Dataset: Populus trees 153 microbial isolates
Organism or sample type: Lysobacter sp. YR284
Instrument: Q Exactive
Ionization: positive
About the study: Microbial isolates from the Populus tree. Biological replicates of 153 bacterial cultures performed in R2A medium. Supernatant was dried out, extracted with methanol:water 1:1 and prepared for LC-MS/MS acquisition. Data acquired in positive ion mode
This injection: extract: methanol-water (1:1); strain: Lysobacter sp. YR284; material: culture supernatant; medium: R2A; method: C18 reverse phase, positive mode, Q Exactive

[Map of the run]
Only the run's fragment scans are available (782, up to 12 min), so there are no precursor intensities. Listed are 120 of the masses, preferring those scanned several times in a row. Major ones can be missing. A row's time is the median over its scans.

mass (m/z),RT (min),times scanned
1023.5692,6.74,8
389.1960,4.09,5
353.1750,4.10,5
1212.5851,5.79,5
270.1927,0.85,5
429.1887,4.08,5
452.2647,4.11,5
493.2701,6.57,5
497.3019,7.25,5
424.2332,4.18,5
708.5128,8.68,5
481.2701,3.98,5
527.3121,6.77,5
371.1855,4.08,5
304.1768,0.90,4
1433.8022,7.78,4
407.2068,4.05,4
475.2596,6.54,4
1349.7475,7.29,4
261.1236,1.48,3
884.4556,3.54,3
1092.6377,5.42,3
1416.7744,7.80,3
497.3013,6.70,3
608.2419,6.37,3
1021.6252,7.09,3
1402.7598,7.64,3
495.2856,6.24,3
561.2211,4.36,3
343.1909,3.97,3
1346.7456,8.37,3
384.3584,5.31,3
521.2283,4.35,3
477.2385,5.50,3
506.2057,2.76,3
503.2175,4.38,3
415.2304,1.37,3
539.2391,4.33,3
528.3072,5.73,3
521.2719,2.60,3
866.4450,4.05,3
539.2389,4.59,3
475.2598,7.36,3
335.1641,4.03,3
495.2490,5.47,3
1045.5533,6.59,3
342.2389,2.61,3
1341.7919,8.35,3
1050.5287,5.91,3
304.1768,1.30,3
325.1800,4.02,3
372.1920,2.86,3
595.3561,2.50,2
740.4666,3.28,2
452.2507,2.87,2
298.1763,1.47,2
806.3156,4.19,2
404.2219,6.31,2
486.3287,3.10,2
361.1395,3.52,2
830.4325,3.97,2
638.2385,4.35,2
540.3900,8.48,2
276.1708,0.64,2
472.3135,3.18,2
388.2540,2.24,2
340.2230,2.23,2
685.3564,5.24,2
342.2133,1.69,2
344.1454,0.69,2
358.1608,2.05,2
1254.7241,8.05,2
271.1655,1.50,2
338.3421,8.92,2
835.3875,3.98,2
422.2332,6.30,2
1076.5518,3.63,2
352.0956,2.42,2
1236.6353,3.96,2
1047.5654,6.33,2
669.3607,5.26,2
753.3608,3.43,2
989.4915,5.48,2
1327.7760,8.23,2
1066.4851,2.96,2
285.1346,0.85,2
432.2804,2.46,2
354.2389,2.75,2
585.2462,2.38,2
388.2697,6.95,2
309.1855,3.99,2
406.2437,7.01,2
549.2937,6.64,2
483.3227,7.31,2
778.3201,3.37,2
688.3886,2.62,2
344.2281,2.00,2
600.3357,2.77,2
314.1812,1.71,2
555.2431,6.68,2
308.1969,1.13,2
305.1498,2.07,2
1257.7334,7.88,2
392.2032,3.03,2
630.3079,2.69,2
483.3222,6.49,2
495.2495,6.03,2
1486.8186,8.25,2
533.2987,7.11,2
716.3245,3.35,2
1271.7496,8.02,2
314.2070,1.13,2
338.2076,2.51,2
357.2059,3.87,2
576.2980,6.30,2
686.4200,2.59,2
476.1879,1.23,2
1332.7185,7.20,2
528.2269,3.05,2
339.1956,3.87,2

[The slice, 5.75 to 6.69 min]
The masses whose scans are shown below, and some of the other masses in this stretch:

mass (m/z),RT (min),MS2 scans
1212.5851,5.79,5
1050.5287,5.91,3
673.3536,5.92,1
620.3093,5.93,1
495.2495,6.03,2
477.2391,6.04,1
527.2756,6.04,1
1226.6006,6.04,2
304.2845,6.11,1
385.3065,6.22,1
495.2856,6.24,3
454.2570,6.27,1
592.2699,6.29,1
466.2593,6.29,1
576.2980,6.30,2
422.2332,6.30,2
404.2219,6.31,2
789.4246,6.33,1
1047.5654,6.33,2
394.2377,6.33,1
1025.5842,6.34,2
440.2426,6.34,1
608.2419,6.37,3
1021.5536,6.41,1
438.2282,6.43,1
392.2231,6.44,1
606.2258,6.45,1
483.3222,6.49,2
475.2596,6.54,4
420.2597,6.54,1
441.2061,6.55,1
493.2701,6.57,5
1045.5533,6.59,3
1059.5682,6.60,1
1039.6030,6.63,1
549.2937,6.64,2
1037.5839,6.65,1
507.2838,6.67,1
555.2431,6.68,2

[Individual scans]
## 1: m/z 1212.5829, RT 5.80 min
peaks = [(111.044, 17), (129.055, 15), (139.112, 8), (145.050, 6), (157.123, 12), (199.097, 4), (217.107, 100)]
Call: Low-mass fragments fit 157.123 C9H17O2+, 145.050 C6H9O4+, 139.112 C9H15O+, 129.055 C6H9O3+, 111.044 C6H7O2+. Formula: undetermined. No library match.

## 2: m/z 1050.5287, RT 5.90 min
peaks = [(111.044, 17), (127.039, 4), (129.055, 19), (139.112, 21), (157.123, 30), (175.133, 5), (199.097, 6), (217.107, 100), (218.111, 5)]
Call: Ion C46H84NO25+, likely [M+NH4]+ of C46H80O25; structure open.
Peak assignments: m/z 111.044 C6H7O2+; m/z 127.039 C6H7O3+; m/z 129.055 C6H9O3+; m/z 139.112 C9H15O+; m/z 157.123 C9H17O2+; m/z 175.133 C9H19O3+; m/z 199.097 C10H15O4+; m/z 217.107 C10H17O5+

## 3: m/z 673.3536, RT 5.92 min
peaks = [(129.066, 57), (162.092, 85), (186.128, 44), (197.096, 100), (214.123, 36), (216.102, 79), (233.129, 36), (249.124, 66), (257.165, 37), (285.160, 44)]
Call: Low-mass fragments fit 129.066 C5H9N2O2+. Tentative formulas, best first: C32H53N2O13+, score 0.12. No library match.

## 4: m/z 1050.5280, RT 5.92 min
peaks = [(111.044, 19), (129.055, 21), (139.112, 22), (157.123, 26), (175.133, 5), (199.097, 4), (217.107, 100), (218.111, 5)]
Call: Ion C46H84NO25+, likely [M+NH4]+ of C46H80O25; structure open.
Peak assignments: m/z 111.044 C6H7O2+; m/z 129.055 C6H9O3+; m/z 139.112 C9H15O+; m/z 157.123 C9H17O2+; m/z 175.133 C9H19O3+; m/z 199.097 C10H15O4+; m/z 217.107 C10H17O5+

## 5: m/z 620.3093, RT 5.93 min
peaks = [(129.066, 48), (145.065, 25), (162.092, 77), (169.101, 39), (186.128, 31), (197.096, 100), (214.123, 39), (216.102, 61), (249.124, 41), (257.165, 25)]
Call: Low-mass fragments fit 169.101 C13H13+, 129.066 C5H9N2O2+. Formula: undetermined. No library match.

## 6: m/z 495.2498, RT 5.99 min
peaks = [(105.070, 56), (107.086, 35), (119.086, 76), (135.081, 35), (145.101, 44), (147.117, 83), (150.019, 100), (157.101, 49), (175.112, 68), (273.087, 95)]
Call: Ion C28H35N2O6+, likely [M+H]+ of C28H34N2O6; structure open.
Peak assignments: m/z 105.070 C8H9+; m/z 107.086 C8H11+; m/z 119.086 C9H11+; m/z 135.081 C9H11O+; m/z 145.101 C11H13+; m/z 147.117 C11H15+; m/z 150.019 C7H4NO3+; m/z 157.101 C12H13+; m/z 175.112 C12H15O+; m/z 273.087 C14H13N2O4+

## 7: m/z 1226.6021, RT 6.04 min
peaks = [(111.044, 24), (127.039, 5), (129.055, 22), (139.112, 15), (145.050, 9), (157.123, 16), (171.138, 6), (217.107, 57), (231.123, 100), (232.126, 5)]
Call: Low-mass fragments fit 171.138 C10H19O2+, 157.123 C9H17O2+, 145.050 C6H9O4+, 139.112 C9H15O+, 129.055 C6H9O3+, 127.039 C6H7O3+, 111.044 C6H7O2+. Formula: undetermined. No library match.

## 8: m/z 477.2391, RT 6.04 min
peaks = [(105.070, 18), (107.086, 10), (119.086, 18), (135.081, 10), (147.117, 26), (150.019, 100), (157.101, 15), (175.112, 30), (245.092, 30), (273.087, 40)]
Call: Comes out with scan 6, and together they fit one molecule, C28H34N2O6, as [M+H]+ there and [M+H-H2O]+ here. The ion is then C28H33N2O5+.
Peak assignments: m/z 105.070 C8H9+; m/z 107.086 C8H11+; m/z 119.086 C9H11+; m/z 135.081 C9H11O+; m/z 147.117 C11H15+; m/z 150.019 C7H4NO3+; m/z 157.101 C12H13+; m/z 175.112 C12H15O+; m/z 245.092 C13H13N2O3+; m/z 273.087 C14H13N2O4+

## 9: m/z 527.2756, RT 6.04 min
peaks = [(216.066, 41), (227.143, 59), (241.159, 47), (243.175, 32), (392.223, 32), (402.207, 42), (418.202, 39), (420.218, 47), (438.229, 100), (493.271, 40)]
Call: Ion formula probably C29H39N2O7+.
Ranked candidates for C29H38N2O7 [M+H]+: 0.13 10-epi-hydroxymaltophilin, CCC1CC2CC3C4CC=CC(=O)NCCC(O)C5NC(=O)C(=C(O)C=CC4CC(=O)C3C2(O)C1C)C5=O; 0.87 none of these
Peak assignments: m/z 216.066 C12H10NO3+; m/z 227.143 C16H19O+; m/z 241.159 C17H21O+; m/z 243.175 C17H23O+; m/z 392.223 C25H30NO3+; m/z 402.207 C26H28NO3+; m/z 418.202 C26H28NO4+; m/z 420.218 C26H30NO4+; m/z 438.229 C26H32NO5+

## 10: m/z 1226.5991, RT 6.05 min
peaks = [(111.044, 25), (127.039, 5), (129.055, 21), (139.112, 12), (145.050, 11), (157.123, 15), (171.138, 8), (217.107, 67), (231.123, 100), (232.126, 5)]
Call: Low-mass fragments fit 171.138 C10H19O2+, 157.123 C9H17O2+, 145.050 C6H9O4+, 139.112 C9H15O+, 129.055 C6H9O3+, 111.044 C6H7O2+. Formula: undetermined. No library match.

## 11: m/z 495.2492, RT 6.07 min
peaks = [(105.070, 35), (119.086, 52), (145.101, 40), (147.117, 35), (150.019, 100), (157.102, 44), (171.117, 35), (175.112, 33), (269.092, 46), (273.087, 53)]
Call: Ion C28H35N2O6+, likely [M+H]+ of C28H34N2O6; structure open.
Peak assignments: m/z 105.070 C8H9+; m/z 119.086 C9H11+; m/z 145.101 C11H13+; m/z 147.117 C11H15+; m/z 150.019 C7H4NO3+; m/z 157.102 C12H13+; m/z 171.117 C13H15+; m/z 175.112 C12H15O+; m/z 269.092 C15H13N2O3+; m/z 273.087 C14H13N2O4+

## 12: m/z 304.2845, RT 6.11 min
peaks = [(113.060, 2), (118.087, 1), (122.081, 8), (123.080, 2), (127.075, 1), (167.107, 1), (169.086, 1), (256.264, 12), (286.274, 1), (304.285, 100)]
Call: Tentatively N,N-bis(2-hydroxyethyl)tridecan-1-amine oxide, CCCCCCCCCCCCC[N+]([O-])(CCO)CCO or a related isomer (C17H37NO3, [M+H]+).
Peak assignments: m/z 113.060 C6H9O2+; m/z 118.087 C5H12NO2+; m/z 122.081 C4H12NO3+; m/z 123.080 C8H11O+; m/z 127.075 C7H11O2+; m/z 256.264 C16H34NO+; m/z 286.274 C17H36NO2+; m/z 304.285 C17H38NO3+ (precursor)

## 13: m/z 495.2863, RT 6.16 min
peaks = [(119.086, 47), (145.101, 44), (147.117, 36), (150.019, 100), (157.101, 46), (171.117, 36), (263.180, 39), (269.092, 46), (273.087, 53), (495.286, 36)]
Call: Ion formula probably C29H39N2O5+.
Peak assignments: m/z 119.086 C9H11+; m/z 145.101 C11H13+; m/z 147.117 C11H15+; m/z 150.019 C7H4NO3+; m/z 157.101 C12H13+; m/z 171.117 C13H15+; m/z 263.180 C20H23+; m/z 269.092 C15H13N2O3+; m/z 273.087 C14H13N2O4+; m/z 495.286 C29H39N2O5+ (precursor)

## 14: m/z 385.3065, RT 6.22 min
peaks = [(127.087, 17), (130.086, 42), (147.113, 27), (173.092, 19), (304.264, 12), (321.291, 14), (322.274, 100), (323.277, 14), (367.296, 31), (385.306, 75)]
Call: Ion C21H41N2O4+, likely [M+H]+ of C21H40N2O4; structure open.
Peak assignments: m/z 127.087 C6H11N2O+; m/z 130.086 C6H12NO2+; m/z 147.113 C6H15N2O2+; m/z 173.092 C7H13N2O3+; m/z 304.264 C20H34NO+; m/z 321.291 C20H37N2O+; m/z 322.274 C20H36NO2+; m/z 367.296 C21H39N2O3+; m/z 385.306 C21H41N2O4+ (precursor)

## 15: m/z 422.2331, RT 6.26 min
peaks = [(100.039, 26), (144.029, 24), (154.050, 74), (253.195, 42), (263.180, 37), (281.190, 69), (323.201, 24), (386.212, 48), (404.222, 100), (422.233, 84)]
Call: The ion is C26H32NO4+.
Peak assignments: m/z 100.039 C4H6NO2+; m/z 144.029 C5H6NO4+; m/z 154.050 C7H8NO3+; m/z 253.195 C19H25+; m/z 263.180 C20H23+; m/z 281.190 C20H25O+; m/z 323.201 C22H27O2+; m/z 386.212 C26H28NO2+; m/z 404.222 C26H30NO3+; m/z 422.233 C26H32NO4+ (precursor)

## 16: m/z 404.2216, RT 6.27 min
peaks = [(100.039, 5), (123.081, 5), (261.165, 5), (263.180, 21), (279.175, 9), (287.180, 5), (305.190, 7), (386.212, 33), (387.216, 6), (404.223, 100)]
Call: Ion formula probably C26H30NO3+.
Peak assignments: m/z 100.039 C4H6NO2+; m/z 123.081 C8H11O+; m/z 261.165 C20H21+; m/z 263.180 C20H23+; m/z 279.175 C20H23O+; m/z 287.180 C22H23+; m/z 305.190 C22H25O+; m/z 386.212 C26H28NO2+; m/z 404.223 C26H30NO3+ (precursor)

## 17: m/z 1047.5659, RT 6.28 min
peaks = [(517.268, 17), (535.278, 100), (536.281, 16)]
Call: Ion formula probably C58H80N4NaO12+. Some main peaks are unassigned, so the spectrum may be mixed.

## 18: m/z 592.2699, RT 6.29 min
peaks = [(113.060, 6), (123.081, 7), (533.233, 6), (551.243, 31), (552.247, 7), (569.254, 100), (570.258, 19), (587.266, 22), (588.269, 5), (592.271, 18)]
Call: Low-mass fragments fit 123.081 C8H11O+, 113.060 C6H9O2+. Formula: undetermined. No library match.

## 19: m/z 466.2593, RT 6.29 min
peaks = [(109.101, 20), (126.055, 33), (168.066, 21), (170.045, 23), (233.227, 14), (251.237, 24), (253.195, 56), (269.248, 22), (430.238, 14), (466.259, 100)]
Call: The ion is C28H36NO5+.
Peak assignments: m/z 109.101 C8H13+; m/z 126.055 C6H8NO2+; m/z 168.066 C8H10NO3+; m/z 170.045 C7H8NO4+; m/z 233.227 C17H29+; m/z 253.195 C19H25+; m/z 430.238 C28H32NO3+; m/z 466.259 C28H36NO5+ (precursor)

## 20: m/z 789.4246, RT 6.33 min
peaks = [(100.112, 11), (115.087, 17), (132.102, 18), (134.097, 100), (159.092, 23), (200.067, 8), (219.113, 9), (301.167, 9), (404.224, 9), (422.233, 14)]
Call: Low-mass fragments fit 159.092 C10H11N2+, 134.097 C9H12N+, 132.102 C6H14NO2+, 115.087 C5H11N2O+, 100.112 C6H14N+. Often a marker: 159.092 (tryptophan immonium); isomers are possible. Formula: undetermined. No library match.

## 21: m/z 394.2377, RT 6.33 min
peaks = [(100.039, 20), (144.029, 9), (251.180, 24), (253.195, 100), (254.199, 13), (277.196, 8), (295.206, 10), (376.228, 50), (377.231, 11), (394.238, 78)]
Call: Ion formula probably C25H32NO3+.
Peak assignments: m/z 100.039 C4H6NO2+; m/z 251.180 C19H23+; m/z 253.195 C19H25+; m/z 277.196 C21H25+; m/z 295.206 C21H27O+; m/z 376.228 C25H30NO2+; m/z 394.238 C25H32NO3+ (precursor)

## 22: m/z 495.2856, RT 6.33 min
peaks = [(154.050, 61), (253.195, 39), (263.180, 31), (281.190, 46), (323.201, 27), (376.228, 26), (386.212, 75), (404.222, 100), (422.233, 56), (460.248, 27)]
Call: The ion is C29H39N2O5+.
Peak assignments: m/z 154.050 C7H8NO3+; m/z 253.195 C19H25+; m/z 263.180 C20H23+; m/z 281.190 C20H25O+; m/z 323.201 C22H27O2+; m/z 376.228 C25H30NO2+; m/z 386.212 C26H28NO2+; m/z 404.222 C26H30NO3+; m/z 422.233 C26H32NO4+; m/z 460.248 C29H34NO4+

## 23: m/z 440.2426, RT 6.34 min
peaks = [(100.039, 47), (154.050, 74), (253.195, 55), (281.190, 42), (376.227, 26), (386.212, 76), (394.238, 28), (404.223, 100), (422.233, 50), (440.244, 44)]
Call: Ion formula probably C26H34NO5+.
Peak assignments: m/z 100.039 C4H6NO2+; m/z 154.050 C7H8NO3+; m/z 253.195 C19H25+; m/z 281.190 C20H25O+; m/z 376.227 C25H30NO2+; m/z 386.212 C26H28NO2+; m/z 394.238 C25H32NO3+; m/z 404.223 C26H30NO3+; m/z 422.233 C26H32NO4+; m/z 440.244 C26H34NO5+ (precursor)

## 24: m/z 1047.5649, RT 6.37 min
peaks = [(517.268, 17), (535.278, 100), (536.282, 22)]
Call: Ion formula probably C58H80N4NaO12+. Some main peaks are unassigned, so the spectrum may be mixed.

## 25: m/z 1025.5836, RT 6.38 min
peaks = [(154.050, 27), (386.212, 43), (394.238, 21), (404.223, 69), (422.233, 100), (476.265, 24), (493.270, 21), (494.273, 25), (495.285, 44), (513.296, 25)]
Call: The ion is C58H81N4O12+.
Peak assignments: m/z 154.050 C7H8NO3+; m/z 386.212 C26H28NO2+; m/z 394.238 C25H32NO3+; m/z 404.223 C26H30NO3+; m/z 422.233 C26H32NO4+; m/z 476.265 C26H38NO7+; m/z 495.285 C29H39N2O5+; m/z 513.296 C29H41N2O6+

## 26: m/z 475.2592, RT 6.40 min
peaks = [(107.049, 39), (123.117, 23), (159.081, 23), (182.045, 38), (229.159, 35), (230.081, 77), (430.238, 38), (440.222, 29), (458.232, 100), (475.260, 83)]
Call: The ion is C29H35N2O4+.
Peak assignments: m/z 107.049 C7H7O+; m/z 123.117 C9H15+; m/z 159.081 C11H11O+; m/z 182.045 C8H8NO4+; m/z 229.159 C16H21O+; m/z 230.081 C13H12NO3+; m/z 430.238 C28H32NO3+; m/z 440.222 C29H30NO3+; m/z 458.232 C29H32NO4+; m/z 475.260 C29H35N2O4+ (precursor)

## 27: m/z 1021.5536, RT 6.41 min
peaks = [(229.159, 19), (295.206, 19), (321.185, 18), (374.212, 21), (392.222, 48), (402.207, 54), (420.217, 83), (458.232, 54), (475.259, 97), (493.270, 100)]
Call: Ion formula probably C58H77N4O12+.
Peak assignments: m/z 229.159 C16H21O+; m/z 295.206 C21H27O+; m/z 321.185 C22H25O2+; m/z 374.212 C25H28NO2+; m/z 392.222 C25H30NO3+; m/z 402.207 C26H28NO3+; m/z 420.217 C26H30NO4+; m/z 458.232 C29H32NO4+; m/z 493.270 C29H37N2O5+

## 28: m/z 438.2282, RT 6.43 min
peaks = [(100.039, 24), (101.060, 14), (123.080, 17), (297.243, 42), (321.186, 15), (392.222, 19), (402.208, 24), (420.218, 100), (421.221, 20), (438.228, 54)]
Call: Ion formula probably C26H32NO5+.
Peak assignments: m/z 100.039 C4H6NO2+; m/z 101.060 C5H9O2+; m/z 123.080 C8H11O+; m/z 321.186 C22H25O2+; m/z 392.222 C25H30NO3+; m/z 402.208 C26H28NO3+; m/z 420.218 C26H30NO4+; m/z 438.228 C26H32NO5+ (precursor)

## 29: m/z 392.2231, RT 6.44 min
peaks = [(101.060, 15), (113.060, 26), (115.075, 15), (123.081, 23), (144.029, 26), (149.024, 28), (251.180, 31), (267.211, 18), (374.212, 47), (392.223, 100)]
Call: Neutral losses: H2O to 374.212. Tentative formulas, best first: C25H30NO3+, score 0.82. If C25H30NO3+: fragment formulas: 374.212 C25H28NO2+, 267.211 C20H27+, 251.180 C19H23+, 149.024 C8H5O3+, 123.081 C8H11O+, 115.075 C6H11O2+, 113.060 C6H9O2+, 101.060 C5H9O2+. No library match.

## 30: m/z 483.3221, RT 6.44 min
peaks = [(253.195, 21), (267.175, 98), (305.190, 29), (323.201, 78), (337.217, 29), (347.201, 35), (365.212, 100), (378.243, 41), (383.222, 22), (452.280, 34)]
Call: Neutral losses: CH5N to 452.280. Tentative formulas, best first: C29H43N2O4+, score 0.64. The first would be C29H42N2O4 as [M+H]+. If C29H43N2O4+: peaks explained: 452.280 C28H38NO4+, 383.222 C24H31O4+, 378.243 C25H32NO2+, 365.212 C24H29O3+, 337.217 C23H29O2+, 323.201 C22H27O2+, 305.190 C22H25O+, 267.175 C19H23O+, 253.195 C19H25+. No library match.

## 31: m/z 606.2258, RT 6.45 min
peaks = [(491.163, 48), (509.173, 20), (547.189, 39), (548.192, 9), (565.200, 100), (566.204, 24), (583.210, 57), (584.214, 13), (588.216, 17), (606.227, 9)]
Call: Neutral losses: H2O to 588.216. Formula: undetermined. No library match.

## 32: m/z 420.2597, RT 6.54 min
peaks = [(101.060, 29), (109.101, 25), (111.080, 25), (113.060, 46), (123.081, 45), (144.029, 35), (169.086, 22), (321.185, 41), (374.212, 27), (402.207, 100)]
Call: Ion formula probably C20H38NO8+. A better scan would help confirm this.
Peak assignments: m/z 101.060 C5H9O2+; m/z 109.101 C8H13+; m/z 111.080 C7H11O+; m/z 113.060 C6H9O2+; m/z 123.081 C8H11O+; m/z 169.086 C9H13O3+

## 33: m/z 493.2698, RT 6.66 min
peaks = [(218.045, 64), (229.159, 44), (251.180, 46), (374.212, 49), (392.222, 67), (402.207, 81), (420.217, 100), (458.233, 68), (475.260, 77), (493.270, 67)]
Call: The ion is C29H37N2O5+.
Peak assignments: m/z 218.045 C11H8NO4+; m/z 229.159 C16H21O+; m/z 251.180 C19H23+; m/z 374.212 C25H28NO2+; m/z 392.222 C25H30NO3+; m/z 402.207 C26H28NO3+; m/z 420.217 C26H30NO4+; m/z 458.233 C29H32NO4+; m/z 475.260 C29H35N2O4+; m/z 493.270 C29H37N2O5+ (precursor)

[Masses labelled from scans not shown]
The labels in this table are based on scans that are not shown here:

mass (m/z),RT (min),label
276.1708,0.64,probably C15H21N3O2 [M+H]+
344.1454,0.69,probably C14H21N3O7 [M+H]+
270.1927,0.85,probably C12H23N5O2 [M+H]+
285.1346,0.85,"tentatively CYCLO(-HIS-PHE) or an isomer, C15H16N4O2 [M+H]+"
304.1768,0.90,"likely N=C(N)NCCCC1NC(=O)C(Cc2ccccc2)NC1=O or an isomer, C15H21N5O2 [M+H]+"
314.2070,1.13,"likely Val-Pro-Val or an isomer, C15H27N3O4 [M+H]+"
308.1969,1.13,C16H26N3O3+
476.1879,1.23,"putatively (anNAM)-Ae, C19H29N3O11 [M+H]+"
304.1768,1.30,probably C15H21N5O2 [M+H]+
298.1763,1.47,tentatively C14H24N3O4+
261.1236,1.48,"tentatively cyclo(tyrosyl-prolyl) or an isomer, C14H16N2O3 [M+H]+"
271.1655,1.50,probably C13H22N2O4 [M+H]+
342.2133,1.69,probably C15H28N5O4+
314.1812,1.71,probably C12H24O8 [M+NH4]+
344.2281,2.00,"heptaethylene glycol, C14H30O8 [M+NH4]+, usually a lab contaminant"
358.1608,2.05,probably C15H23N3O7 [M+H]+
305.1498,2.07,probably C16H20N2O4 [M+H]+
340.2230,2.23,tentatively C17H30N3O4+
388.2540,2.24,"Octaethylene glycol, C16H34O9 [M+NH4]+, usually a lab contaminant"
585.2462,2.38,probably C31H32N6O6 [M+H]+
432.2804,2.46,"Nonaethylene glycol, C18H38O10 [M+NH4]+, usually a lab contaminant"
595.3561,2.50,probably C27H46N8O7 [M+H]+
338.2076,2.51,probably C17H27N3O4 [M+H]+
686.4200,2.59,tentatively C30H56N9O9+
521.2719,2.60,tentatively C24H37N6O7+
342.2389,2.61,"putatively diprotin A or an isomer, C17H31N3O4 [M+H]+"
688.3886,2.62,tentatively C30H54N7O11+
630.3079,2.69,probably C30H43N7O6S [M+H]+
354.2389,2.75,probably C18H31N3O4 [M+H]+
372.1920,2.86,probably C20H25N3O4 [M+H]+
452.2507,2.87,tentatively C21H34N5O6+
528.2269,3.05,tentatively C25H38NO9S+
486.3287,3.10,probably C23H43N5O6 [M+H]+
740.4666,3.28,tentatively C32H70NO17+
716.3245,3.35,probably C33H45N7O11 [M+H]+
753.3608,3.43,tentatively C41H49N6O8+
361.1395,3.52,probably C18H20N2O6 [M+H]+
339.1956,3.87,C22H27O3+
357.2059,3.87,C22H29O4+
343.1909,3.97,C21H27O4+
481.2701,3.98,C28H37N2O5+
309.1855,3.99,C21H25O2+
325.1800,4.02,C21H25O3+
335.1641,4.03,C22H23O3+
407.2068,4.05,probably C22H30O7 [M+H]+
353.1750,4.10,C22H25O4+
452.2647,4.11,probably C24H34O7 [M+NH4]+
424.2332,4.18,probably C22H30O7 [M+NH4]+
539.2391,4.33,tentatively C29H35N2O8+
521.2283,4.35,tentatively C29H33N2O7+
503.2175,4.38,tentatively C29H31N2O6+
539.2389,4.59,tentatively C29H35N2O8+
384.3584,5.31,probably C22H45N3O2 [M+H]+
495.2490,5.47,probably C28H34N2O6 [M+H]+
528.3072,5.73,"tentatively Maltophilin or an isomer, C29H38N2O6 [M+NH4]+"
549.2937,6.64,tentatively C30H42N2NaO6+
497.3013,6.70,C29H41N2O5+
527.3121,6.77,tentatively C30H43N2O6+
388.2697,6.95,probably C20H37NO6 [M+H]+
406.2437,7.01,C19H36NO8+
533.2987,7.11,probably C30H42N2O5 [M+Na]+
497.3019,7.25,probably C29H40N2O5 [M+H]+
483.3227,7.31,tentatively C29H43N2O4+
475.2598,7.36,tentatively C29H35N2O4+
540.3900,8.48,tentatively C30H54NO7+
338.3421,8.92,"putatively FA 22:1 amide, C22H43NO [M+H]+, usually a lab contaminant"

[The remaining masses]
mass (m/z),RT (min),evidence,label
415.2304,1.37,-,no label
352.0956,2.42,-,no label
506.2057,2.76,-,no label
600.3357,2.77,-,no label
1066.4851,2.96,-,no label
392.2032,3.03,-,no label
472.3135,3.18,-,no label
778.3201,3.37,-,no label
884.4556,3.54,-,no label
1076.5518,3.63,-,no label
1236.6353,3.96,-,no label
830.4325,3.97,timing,probably [2M+NH4]+ of the molecule that gives 407.2068 (C22H30O7)
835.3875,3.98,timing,probably [2M+Na]+ of the molecule that gives 407.2068 (C22H30O7)
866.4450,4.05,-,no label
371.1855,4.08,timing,probably [M+H-2H2O]+ of the molecule that gives 407.2068 (C22H30O7)
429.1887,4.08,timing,probably [M+Na]+ of the molecule that gives 407.2068 (C22H30O7)
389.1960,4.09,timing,probably [M+H-H2O]+ of the molecule that gives 407.2068 (C22H30O7)
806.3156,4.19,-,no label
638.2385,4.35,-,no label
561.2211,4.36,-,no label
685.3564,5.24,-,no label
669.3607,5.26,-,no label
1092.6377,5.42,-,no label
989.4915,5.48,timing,probably [2M+H]+ of the molecule that gives 495.2490 (C28H34N2O6)
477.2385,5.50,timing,probably [M+H-H2O]+ of the molecule that gives 495.2490 (C28H34N2O6)
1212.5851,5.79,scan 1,no label
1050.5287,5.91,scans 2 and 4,probably C46H80O25 [M+NH4]+
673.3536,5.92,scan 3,no label
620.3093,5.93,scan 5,no label
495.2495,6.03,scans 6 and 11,probably C28H34N2O6 [M+H]+
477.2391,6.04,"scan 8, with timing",probably [M+H-H2O]+ of the molecule that gives 495.2495 (C28H34N2O6)
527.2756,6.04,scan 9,tentatively C29H39N2O7+
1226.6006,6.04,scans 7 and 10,no label
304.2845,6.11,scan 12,"tentatively N,N-bis(2-hydroxyethyl)tridecan-1-amine oxide or an isomer, C17H37NO3 [M+H]+, usually a lab contaminant"
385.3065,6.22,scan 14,probably C21H40N2O4 [M+H]+
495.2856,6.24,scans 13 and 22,tentatively C29H39N2O5+
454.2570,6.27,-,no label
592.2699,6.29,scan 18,no label
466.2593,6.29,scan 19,C28H36NO5+
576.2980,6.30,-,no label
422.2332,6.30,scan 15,C26H32NO4+
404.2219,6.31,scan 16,tentatively C26H30NO3+
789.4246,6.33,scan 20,no label
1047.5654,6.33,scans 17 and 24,tentatively C58H80N4NaO12+ (the spectrum may be mixed)
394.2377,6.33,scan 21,tentatively C25H32NO3+
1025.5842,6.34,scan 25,C58H81N4O12+
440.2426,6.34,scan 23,tentatively C26H34NO5+
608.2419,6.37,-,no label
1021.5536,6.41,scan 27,tentatively C58H77N4O12+
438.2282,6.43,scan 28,tentatively C26H32NO5+
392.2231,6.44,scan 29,no label
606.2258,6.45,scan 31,no label
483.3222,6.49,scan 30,no label
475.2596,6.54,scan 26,C29H35N2O4+
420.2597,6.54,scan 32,tentatively C20H38NO8+
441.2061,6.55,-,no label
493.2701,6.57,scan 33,C29H37N2O5+
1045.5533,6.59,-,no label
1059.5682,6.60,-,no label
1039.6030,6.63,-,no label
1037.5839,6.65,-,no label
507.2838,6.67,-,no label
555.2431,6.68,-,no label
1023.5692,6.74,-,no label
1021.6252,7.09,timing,probably [2M+H]+ of the molecule that gives 533.2987 (C30H42N2O5)
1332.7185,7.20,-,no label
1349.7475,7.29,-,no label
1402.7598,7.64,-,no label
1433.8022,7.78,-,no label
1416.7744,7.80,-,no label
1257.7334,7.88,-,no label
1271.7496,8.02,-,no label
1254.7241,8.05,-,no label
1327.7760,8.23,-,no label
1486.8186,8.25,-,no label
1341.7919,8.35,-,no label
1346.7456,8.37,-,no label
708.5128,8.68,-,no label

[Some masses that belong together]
- At 4.05 min, 6 masses probably come from one molecule, C22H30O7: 407.2068 [M+H]+, 429.1887 [M+Na]+, 389.1960 [M+H-H2O]+, 371.1855 [M+H-2H2O]+, 835.3875 [2M+Na]+ and 830.4325 [2M+NH4]+.
- At 5.47 min, 3 masses probably come from one molecule, C28H34N2O6: 495.2490 [M+H]+, 477.2385 [M+H-H2O]+ and 989.4915 [2M+H]+.
- At 6.03 min, 2 masses probably come from one molecule, C28H34N2O6: 495.2495 [M+H]+ and 477.2391 [M+H-H2O]+.
- At 7.11 min, 2 masses probably come from one molecule, C30H42N2O5: 533.2987 [M+Na]+ and 1021.6252 [2M+H]+.